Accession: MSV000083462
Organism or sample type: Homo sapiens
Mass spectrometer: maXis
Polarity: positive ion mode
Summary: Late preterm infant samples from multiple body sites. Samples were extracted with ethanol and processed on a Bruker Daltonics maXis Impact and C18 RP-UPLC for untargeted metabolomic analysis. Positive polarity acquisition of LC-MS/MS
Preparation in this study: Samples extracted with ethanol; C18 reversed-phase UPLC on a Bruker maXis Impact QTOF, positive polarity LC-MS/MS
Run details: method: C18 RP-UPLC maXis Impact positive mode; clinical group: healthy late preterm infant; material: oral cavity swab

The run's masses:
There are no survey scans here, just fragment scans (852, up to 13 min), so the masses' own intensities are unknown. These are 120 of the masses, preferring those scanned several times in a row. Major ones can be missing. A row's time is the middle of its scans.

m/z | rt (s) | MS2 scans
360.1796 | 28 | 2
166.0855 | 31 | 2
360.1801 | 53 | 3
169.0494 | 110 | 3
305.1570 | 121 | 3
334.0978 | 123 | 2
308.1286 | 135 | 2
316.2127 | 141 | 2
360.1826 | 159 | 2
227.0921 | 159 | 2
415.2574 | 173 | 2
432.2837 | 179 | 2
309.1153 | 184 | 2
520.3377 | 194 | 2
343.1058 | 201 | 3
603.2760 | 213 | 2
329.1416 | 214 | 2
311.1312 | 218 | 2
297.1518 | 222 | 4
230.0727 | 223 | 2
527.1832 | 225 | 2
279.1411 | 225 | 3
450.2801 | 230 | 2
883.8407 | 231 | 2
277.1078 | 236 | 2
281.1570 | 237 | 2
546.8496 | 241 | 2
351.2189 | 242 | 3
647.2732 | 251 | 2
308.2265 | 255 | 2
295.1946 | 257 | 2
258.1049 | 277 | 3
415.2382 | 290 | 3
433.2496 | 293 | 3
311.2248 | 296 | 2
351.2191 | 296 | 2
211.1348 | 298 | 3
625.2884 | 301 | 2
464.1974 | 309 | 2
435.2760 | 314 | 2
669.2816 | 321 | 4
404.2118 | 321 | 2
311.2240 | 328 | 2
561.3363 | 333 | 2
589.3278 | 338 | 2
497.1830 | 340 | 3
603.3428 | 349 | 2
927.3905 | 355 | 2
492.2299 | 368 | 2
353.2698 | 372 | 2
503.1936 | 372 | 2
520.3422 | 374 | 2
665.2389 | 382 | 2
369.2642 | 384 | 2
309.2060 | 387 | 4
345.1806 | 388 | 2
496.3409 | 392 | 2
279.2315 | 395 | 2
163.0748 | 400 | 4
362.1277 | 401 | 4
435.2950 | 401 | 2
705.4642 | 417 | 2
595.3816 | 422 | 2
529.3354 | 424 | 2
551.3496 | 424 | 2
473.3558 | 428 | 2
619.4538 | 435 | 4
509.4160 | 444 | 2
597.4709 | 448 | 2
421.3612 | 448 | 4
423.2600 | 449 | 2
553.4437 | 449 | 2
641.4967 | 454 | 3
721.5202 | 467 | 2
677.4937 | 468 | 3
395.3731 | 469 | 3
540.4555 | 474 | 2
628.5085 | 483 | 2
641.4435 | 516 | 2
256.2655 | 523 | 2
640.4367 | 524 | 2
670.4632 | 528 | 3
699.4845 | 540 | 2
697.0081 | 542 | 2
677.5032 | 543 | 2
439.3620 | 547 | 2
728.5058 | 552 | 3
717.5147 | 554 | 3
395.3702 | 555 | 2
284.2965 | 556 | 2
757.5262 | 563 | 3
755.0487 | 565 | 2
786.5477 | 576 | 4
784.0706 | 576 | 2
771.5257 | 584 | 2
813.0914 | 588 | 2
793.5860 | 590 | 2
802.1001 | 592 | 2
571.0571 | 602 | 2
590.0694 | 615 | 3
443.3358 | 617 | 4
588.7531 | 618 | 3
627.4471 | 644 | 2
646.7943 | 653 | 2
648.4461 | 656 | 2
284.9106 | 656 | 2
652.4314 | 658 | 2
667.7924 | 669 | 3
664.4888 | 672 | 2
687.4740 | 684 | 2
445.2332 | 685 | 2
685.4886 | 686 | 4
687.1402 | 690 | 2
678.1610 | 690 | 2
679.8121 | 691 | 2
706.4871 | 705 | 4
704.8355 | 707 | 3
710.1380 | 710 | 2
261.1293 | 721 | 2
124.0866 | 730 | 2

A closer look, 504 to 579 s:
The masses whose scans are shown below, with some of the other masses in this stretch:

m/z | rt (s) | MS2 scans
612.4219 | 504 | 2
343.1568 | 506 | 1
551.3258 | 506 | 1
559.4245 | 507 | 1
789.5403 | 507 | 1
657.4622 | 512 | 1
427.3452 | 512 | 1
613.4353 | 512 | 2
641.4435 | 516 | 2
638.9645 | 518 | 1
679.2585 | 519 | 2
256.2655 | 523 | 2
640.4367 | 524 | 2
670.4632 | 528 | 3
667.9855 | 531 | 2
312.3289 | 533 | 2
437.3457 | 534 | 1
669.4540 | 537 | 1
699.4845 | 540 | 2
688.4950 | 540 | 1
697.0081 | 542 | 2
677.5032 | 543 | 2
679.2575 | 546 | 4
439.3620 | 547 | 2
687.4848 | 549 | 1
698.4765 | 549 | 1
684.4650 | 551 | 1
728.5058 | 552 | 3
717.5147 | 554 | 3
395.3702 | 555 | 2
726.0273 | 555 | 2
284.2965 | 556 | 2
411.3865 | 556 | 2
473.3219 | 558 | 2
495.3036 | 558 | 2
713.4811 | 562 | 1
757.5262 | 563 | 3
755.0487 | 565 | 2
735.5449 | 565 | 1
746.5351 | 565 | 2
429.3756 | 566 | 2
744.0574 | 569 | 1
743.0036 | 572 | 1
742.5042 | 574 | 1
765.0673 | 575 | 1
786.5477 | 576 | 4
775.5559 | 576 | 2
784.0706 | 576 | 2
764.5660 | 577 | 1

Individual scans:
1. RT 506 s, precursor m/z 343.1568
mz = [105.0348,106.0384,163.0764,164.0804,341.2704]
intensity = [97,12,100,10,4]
[M+H]+ of C20H22O5; best candidate, uncertain: Di(propylene glycol) dibenzoate, CC(COCC(C)OC(=O)c1ccccc1)OC(=O)c1ccccc1. (p = 0.61). Class: Benzene and substituted derivatives.
Structure candidates for C20H22O5 [M+H]+, most likely first: Di(propylene glycol) dibenzoate, CC(COCC(C)OC(=O)c1ccccc1)OC(=O)c1ccccc1: 0.61; 2-(2-benzoyloxypropoxy)propyl benzoate, CC(COC(=O)c1ccccc1)OCC(C)OC(=O)c1ccccc1: 0.11; 3-(3-benzoyloxypropoxy)propyl benzoate, O=C(OCCCOCCCOC(=O)c1ccccc1)c1ccccc1: 0.10; 2-(1-benzoyloxypropan-2-yloxy)propyl benzoate, CC(COC(=O)c1ccccc1)OC(C)COC(=O)c1ccccc1: 0.09; other: 0.09
Peaks: 105.0348 = C7H5O+; 163.0764 = C10H11O2+

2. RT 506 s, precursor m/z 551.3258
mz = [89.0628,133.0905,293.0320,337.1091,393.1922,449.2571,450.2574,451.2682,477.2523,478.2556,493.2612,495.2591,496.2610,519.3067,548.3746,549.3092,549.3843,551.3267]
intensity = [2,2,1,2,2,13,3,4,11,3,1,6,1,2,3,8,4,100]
Likely formula C33H43FN2O4 ([M+H]+, ion C33H44FN2O4+). This scan alone may not settle the call. (p = 0.71).
Structure candidates for C33H43FN2O4 [M+H]+, most likely first: Cc1nc2c(cc(C3CCC(C)(C)CC3)n2C)c(-c2cc(F)c3c(c2C)CCCO3)c1C(OC(C)(C)C)C(=O)O: 0.27; other: 0.73
Peaks: 450.2574 = C32H33FN+; 477.2523 = C29H34FN2O3+ (C4H10O lost); 519.3067 = C32H40FN2O3+ (CH4O lost); 551.3267 = precursor

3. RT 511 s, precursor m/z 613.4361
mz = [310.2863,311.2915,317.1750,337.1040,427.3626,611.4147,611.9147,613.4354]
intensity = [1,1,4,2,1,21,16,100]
Ion formula probably C32H62NaO9+. Another ion of the same compound would help confirm this.

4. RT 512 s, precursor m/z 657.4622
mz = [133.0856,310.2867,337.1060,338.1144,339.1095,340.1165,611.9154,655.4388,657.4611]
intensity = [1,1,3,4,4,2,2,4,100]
Ion formula probably C34H66NaO10+. This scan alone may not settle the call.

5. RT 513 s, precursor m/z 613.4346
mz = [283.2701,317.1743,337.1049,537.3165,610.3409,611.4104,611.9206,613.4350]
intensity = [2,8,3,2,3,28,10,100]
Ion formula C32H62NaO9+; adduct and structure open. Another ion of the same compound would help confirm this.

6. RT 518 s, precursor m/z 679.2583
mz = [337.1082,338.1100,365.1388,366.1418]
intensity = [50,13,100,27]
Candidate ion formulas, none certain: C33H43O15+ 0.40. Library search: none.

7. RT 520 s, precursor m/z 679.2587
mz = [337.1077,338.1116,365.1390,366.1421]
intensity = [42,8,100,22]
Candidate ion formulas, none certain: C33H43O15+ 0.40. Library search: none.

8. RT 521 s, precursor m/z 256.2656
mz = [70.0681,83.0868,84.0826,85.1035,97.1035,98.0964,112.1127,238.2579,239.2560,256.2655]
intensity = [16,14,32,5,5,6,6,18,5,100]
Likely formula C16H33NO ([M+H]+, ion C16H34NO+). This scan alone may not settle the call. (p = 0.78).
Peaks: 83.0868 = C6H11+; 84.0826 = C5H10N+; 98.0964 = C6H12N+; 112.1127 = C7H14N+; 256.2655 = precursor

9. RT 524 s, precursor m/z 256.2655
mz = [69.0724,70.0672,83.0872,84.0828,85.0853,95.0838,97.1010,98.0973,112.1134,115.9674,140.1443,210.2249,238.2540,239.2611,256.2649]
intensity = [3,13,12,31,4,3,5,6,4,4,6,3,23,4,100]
Likely formula C16H33NO ([M+H]+, ion C16H34NO+). (p = 0.97).
Peaks: 83.0872 = C6H11+; 95.0838 = C7H11+; 97.1010 = C7H13+; 98.0973 = C6H12N+; 112.1134 = C7H14N+; 140.1443 = C9H18N+; 238.2540 = C16H32N+ (H2O lost); 256.2649 = precursor

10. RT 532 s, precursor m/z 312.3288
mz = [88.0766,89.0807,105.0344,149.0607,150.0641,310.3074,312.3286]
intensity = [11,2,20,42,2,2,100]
Ion formula C20H42NO+; adduct and structure open. This scan alone may not settle the call.

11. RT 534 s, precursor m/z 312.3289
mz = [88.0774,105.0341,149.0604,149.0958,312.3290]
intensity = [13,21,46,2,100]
Ion formula C20H42NO+; adduct and structure open. This scan alone may not settle the call.

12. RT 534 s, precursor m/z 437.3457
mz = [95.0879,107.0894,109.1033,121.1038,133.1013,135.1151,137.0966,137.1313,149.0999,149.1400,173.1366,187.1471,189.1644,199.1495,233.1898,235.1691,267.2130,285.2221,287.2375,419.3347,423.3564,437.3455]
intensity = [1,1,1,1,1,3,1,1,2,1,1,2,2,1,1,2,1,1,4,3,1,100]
Ion formula C30H45O2+; adduct and structure open. (p = 0.95). Class: Prenol lipids. This scan alone may not settle the call.
Structure candidates for C30H44O2 [M+H]+, most likely first: CC1CCC2(C)CCC3(C)C(=CC(=O)C4C5(C)C=CC(=O)C(C)(C)C5CCC43C)C2C1C (in silico): 0.08; CC1(C)CCC2(C)CCC3(C)C(=CC(=O)C4C5(C)C=CC(=O)C(C)(C)C5CCC43C)C2C1 (in silico): 0.06; other: 0.86
Peaks: 133.1013 = C10H13+; 135.1151 = C10H15+; 137.0966 = C9H13O+; 137.1313 = C10H17+; 187.1471 = C14H19+; 189.1644 = C14H21+; 199.1495 = C15H19+; 233.1898 = C16H25O+; 235.1691 = C15H23O2+; 267.2130 = C20H27+; 285.2221 = C20H29O+; 287.2375 = C20H31O+; 419.3347 = C30H43O+ (H2O lost); 437.3455 = precursor

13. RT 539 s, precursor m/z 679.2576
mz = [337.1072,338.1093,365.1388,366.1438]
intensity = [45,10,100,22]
Candidate ion formulas, none certain: C33H43O15+ 0.48; C40H39O10+ 0.08. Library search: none.

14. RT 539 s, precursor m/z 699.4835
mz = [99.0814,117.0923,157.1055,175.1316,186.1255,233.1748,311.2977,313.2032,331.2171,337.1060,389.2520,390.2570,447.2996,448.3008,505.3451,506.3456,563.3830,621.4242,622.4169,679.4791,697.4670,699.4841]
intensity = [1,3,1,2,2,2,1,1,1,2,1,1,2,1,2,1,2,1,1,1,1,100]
Mass differences fit HF to 679.4791. Formula: undetermined. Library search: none.

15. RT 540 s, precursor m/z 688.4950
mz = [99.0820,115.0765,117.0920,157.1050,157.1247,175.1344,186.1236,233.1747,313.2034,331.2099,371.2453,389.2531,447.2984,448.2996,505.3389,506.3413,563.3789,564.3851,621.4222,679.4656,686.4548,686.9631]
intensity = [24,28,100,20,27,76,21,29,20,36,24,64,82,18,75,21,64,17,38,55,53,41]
Ion formula probably C37H70NO10+.
Peaks: 99.0820 = C6H11O+; 115.0765 = C6H11O2+; 117.0920 = C6H13O2+; 175.1344 = C9H19O3+; 233.1747 = C12H25O4+; 313.2034 = C17H29O5+; 331.2099 = C17H31O6+; 371.2453 = C20H35O6+; 389.2531 = C20H37O7+; 447.2984 = C23H43O8+; 505.3389 = C26H49O9+; 563.3789 = C29H55O10+

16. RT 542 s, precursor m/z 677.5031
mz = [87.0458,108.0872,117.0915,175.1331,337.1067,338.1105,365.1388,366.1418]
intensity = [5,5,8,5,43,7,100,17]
Ion formula probably C37H70N2NaO7+. This scan alone may not settle the call.

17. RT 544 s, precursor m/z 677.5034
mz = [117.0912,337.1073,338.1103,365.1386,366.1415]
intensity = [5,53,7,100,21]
Ion formula probably C37H70N2NaO7+. This scan alone may not settle the call.

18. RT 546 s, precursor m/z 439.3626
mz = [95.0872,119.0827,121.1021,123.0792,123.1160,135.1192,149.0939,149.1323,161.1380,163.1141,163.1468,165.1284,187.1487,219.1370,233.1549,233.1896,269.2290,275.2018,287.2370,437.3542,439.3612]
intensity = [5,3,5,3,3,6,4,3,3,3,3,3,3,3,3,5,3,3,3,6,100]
Likely formula C30H46O2 ([M+H]+, ion C30H47O2+). This scan alone may not settle the call. (p = 0.71).
Peaks: 95.0872 = C7H11+; 121.1021 = C9H13+; 123.0792 = C8H11O+; 123.1160 = C9H15+; 149.1323 = C11H17+; 163.1468 = C12H19+; 165.1284 = C11H17O+; 187.1487 = C14H19+; 219.1370 = C14H19O2+; 233.1549 = C15H21O2+; 233.1896 = C16H25O+; 269.2290 = C20H29+; 275.2018 = C18H27O2+; 287.2370 = C20H31O+

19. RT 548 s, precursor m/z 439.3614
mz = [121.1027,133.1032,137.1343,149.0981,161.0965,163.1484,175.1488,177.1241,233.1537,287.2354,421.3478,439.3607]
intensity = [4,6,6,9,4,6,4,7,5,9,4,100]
Likely formula C30H46O2 ([M+H]+, ion C30H47O2+). (p = 0.87). Class: Prenol lipids. This scan alone may not settle the call.
Peaks: 121.1027 = C9H13+; 137.1343 = C10H17+; 161.0965 = C11H13O+; 163.1484 = C12H19+; 175.1488 = C13H19+; 233.1537 = C15H21O2+; 287.2354 = C20H31O+; 421.3478 = C30H45O+ (H2O lost); 439.3607 = precursor

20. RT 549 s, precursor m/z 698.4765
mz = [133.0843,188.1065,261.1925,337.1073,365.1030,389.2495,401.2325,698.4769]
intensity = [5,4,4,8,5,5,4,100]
Ion formula probably C38H69NO8P+. This scan alone may not settle the call. (p = 0.81).
Peaks: 188.1065 = C12H14NO+; 401.2325 = C17H38O8P+; 698.4769 = precursor

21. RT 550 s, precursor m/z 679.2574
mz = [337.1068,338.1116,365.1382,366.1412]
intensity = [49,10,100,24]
Candidate ion formulas, none certain: C33H43O15+ 0.37. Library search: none.

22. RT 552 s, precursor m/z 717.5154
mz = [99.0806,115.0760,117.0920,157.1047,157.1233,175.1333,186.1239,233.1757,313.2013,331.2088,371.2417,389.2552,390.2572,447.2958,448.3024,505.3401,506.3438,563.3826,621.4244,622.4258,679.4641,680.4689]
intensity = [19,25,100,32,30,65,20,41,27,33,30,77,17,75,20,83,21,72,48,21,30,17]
Candidate ion formulas, none certain: C39H73O11+ 0.14. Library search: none.

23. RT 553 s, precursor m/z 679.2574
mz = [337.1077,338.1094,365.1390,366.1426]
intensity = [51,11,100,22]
Candidate ion formulas, none certain: C33H43O15+ 0.25; C40H39O10+ 0.10. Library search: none.

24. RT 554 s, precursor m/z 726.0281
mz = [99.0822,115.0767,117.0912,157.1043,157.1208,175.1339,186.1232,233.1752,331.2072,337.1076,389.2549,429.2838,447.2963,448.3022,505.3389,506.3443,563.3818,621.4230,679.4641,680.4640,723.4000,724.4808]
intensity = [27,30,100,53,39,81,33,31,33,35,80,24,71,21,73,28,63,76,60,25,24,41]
Small ions: 99.0822 C6H11O+. Formula: undetermined. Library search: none.

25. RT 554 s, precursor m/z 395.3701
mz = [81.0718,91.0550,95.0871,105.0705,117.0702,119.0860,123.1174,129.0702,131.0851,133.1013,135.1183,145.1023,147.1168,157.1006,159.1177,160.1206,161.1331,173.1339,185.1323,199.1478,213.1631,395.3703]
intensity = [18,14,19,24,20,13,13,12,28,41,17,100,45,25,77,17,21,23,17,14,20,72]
Likely formula C29H50O2 ([M+H-2H2O]+, ion C29H47+). (p = 0.90). Class: Steroids and steroid derivatives.
Peaks: 81.0718 = C6H9+; 91.0550 = C7H7+; 95.0871 = C7H11+; 105.0705 = C8H9+; 117.0702 = C9H9+; 119.0860 = C9H11+; 123.1174 = C9H15+; 129.0702 = C10H9+; 131.0851 = C10H11+; 133.1013 = C10H13+; 135.1183 = C10H15+; 145.1023 = C11H13+; 147.1168 = C11H15+; 157.1006 = C12H13+; 159.1177 = C12H15+; 161.1331 = C12H17+; 173.1339 = C13H17+; 185.1323 = C14H17+; 199.1478 = C15H19+; 213.1631 = C16H21+; 395.3703 = precursor

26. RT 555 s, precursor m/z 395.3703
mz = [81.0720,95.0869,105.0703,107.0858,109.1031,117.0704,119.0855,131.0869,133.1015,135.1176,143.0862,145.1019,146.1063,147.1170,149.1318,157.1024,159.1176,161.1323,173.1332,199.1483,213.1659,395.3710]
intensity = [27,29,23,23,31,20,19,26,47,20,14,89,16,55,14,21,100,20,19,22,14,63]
Ion formula probably C29H47+. (p = 0.88). Class: Steroids and steroid derivatives.
Structure candidates, most likely first: Ikshusterol, CCC(CCC(C)C1CCC2C3C(O)C=C4CC(O)CCC4(C)C3CCC12C)C(C)C as [M+H-2H2O]+: 0.19; Stigmast-4-ene-3,6-diol, CCC(CCC(C)C1CCC2C3CC(O)C4=CC(O)CCC4(C)C3CCC12C)C(C)C as [M+H-2H2O]+: 0.04; CCC(CCC(C)C1CCC2C3C=CC4=CC=CCC4(C)C3CCC12C)C(C)C as [M+H]+: 0.04; other: 0.73
Peaks: 95.0869 = C7H11+; 105.0703 = C8H9+; 107.0858 = C8H11+; 109.1031 = C8H13+; 117.0704 = C9H9+; 119.0855 = C9H11+; 131.0869 = C10H11+; 133.1015 = C10H13+; 135.1176 = C10H15+; 143.0862 = C11H11+; 145.1019 = C11H13+; 147.1170 = C11H15+; 149.1318 = C11H17+; 157.1024 = C12H13+; 159.1176 = C12H15+; 161.1323 = C12H17+; 173.1332 = C13H17+; 199.1483 = C15H19+; 213.1659 = C16H21+; 395.3710 = precursor

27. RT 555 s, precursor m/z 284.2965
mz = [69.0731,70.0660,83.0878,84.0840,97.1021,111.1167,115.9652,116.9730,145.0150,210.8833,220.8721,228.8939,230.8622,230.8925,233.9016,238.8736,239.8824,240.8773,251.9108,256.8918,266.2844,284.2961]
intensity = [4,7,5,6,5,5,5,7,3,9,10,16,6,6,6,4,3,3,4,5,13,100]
Ion formula probably C18H38NO+.

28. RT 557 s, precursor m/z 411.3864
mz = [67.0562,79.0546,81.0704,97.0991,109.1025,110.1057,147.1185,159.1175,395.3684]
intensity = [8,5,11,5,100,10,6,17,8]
Likely formula C26H50O3 ([M+H]+, ion C26H51O3+). This scan alone may not settle the call. (p = 0.86).
Peaks: 79.0546 = C6H7+; 81.0704 = C6H9+; 109.1025 = C8H13+; 147.1185 = C11H15+; 159.1175 = C12H15+

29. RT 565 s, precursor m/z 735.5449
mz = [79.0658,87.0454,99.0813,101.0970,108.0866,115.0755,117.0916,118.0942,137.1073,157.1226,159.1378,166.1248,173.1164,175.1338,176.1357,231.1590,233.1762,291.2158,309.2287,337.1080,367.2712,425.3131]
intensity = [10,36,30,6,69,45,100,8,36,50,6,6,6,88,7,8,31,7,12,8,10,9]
Ion formula probably C42H76N2O6P+. This scan alone may not settle the call. (p = 0.83).
Peaks: 87.0454 = C4H7O2+; 99.0813 = C6H11O+; 101.0970 = C6H13O+; 115.0755 = C6H11O2+; 117.0916 = C6H13O2+; 157.1226 = C9H17O2+; 159.1378 = C9H19O2+; 173.1164 = C9H17O3+; 175.1338 = C9H19O3+

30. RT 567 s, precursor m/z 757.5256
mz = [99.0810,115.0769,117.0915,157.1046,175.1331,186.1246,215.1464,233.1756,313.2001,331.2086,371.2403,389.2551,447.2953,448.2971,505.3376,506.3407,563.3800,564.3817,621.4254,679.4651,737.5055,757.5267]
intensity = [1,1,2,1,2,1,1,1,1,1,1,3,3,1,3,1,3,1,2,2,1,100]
Ion formula probably C42H75N2NaO6P+. Another ion of the same compound would help confirm this. (p = 0.88).
Peaks: 99.0810 = C6H11O+; 115.0769 = C6H11O2+; 117.0915 = C6H13O2+; 175.1331 = C9H19O3+; 186.1246 = C11H17NNa+; 757.5267 = precursor

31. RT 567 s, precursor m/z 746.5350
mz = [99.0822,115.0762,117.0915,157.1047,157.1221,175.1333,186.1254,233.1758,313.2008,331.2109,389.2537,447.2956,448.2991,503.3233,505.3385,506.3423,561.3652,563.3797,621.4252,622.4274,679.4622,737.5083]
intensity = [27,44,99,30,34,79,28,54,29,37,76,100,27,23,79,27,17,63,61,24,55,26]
Small ions: 99.0822 C6H11O+. Formula: undetermined. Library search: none.

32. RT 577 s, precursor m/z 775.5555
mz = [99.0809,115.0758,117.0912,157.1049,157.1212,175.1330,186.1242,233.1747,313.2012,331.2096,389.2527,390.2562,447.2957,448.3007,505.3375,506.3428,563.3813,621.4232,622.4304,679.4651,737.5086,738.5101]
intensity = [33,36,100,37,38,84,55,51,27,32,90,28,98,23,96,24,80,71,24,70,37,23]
Formula: undetermined. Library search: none.

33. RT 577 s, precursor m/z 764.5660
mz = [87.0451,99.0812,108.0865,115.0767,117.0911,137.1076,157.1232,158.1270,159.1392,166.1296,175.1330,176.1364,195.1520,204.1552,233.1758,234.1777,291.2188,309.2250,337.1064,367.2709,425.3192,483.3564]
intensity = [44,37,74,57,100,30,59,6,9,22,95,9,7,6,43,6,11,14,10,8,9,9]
Ion formula probably C44H79NO7P+. This scan alone may not settle the call. (p = 0.65).
Peaks: 87.0451 = C4H7O2+; 99.0812 = C6H11O+; 115.0767 = C6H11O2+; 117.0911 = C6H13O2+; 157.1232 = C9H17O2+; 159.1392 = C9H19O2+; 175.1330 = C9H19O3+; 233.1758 = C12H25O4+; 425.3192 = C25H46O3P+

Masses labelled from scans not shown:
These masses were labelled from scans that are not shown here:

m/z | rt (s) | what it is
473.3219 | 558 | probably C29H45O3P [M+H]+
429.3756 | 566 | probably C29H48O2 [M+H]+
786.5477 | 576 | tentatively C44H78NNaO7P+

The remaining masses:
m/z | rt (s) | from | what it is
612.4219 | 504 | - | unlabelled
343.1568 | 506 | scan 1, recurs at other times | tentatively Di(propylene glycol) dibenzoate, C20H22O5 [M+H]+, usually a lab contaminant (perhaps background, or a peak's tail)
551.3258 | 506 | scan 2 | probably C33H43FN2O4 [M+H]+
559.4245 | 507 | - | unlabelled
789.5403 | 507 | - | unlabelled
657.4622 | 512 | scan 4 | tentatively C34H66NaO10+
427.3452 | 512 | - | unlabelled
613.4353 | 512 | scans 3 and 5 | tentatively C32H62NaO9+
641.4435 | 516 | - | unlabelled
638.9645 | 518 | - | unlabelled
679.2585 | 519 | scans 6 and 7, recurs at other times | unlabelled (perhaps background, or a peak's tail)
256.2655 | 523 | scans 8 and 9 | probably C16H33NO [M+H]+
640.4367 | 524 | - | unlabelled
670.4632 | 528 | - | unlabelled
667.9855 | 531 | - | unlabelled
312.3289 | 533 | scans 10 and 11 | probably C20H42NO+
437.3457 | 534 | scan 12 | probably C30H45O2+
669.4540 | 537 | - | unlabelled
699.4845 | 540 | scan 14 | unlabelled
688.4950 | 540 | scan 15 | tentatively C37H70NO10+
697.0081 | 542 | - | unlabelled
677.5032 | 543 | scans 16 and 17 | tentatively C37H70N2NaO7+
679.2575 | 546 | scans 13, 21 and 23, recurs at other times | unlabelled (perhaps background, or a peak's tail)
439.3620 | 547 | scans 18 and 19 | probably C30H46O2 [M+H]+
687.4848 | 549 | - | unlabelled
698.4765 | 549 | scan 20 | tentatively C38H69NO8P+
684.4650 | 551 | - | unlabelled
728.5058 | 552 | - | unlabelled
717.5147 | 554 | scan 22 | unlabelled
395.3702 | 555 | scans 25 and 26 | probably C29H50O2 [M+H-2H2O]+
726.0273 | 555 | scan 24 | unlabelled
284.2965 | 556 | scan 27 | tentatively C18H38NO+
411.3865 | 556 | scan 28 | probably C26H50O3 [M+H]+
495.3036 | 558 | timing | probably [M+Na]+ of the molecule that gives 473.3219 (C29H45O3P)
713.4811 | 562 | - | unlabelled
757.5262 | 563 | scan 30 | tentatively C42H75N2NaO6P+
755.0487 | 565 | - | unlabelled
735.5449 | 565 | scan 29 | tentatively C42H76N2O6P+
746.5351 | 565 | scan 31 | unlabelled
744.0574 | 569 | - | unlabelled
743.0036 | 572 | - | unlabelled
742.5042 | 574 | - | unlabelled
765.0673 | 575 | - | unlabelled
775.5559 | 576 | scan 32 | unlabelled
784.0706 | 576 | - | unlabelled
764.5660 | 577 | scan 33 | tentatively C44H79NO7P+

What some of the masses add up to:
- At 558 s, 2 masses probably come from one molecule, C29H45O3P: 473.3219 [M+H]+ and 495.3036 [M+Na]+.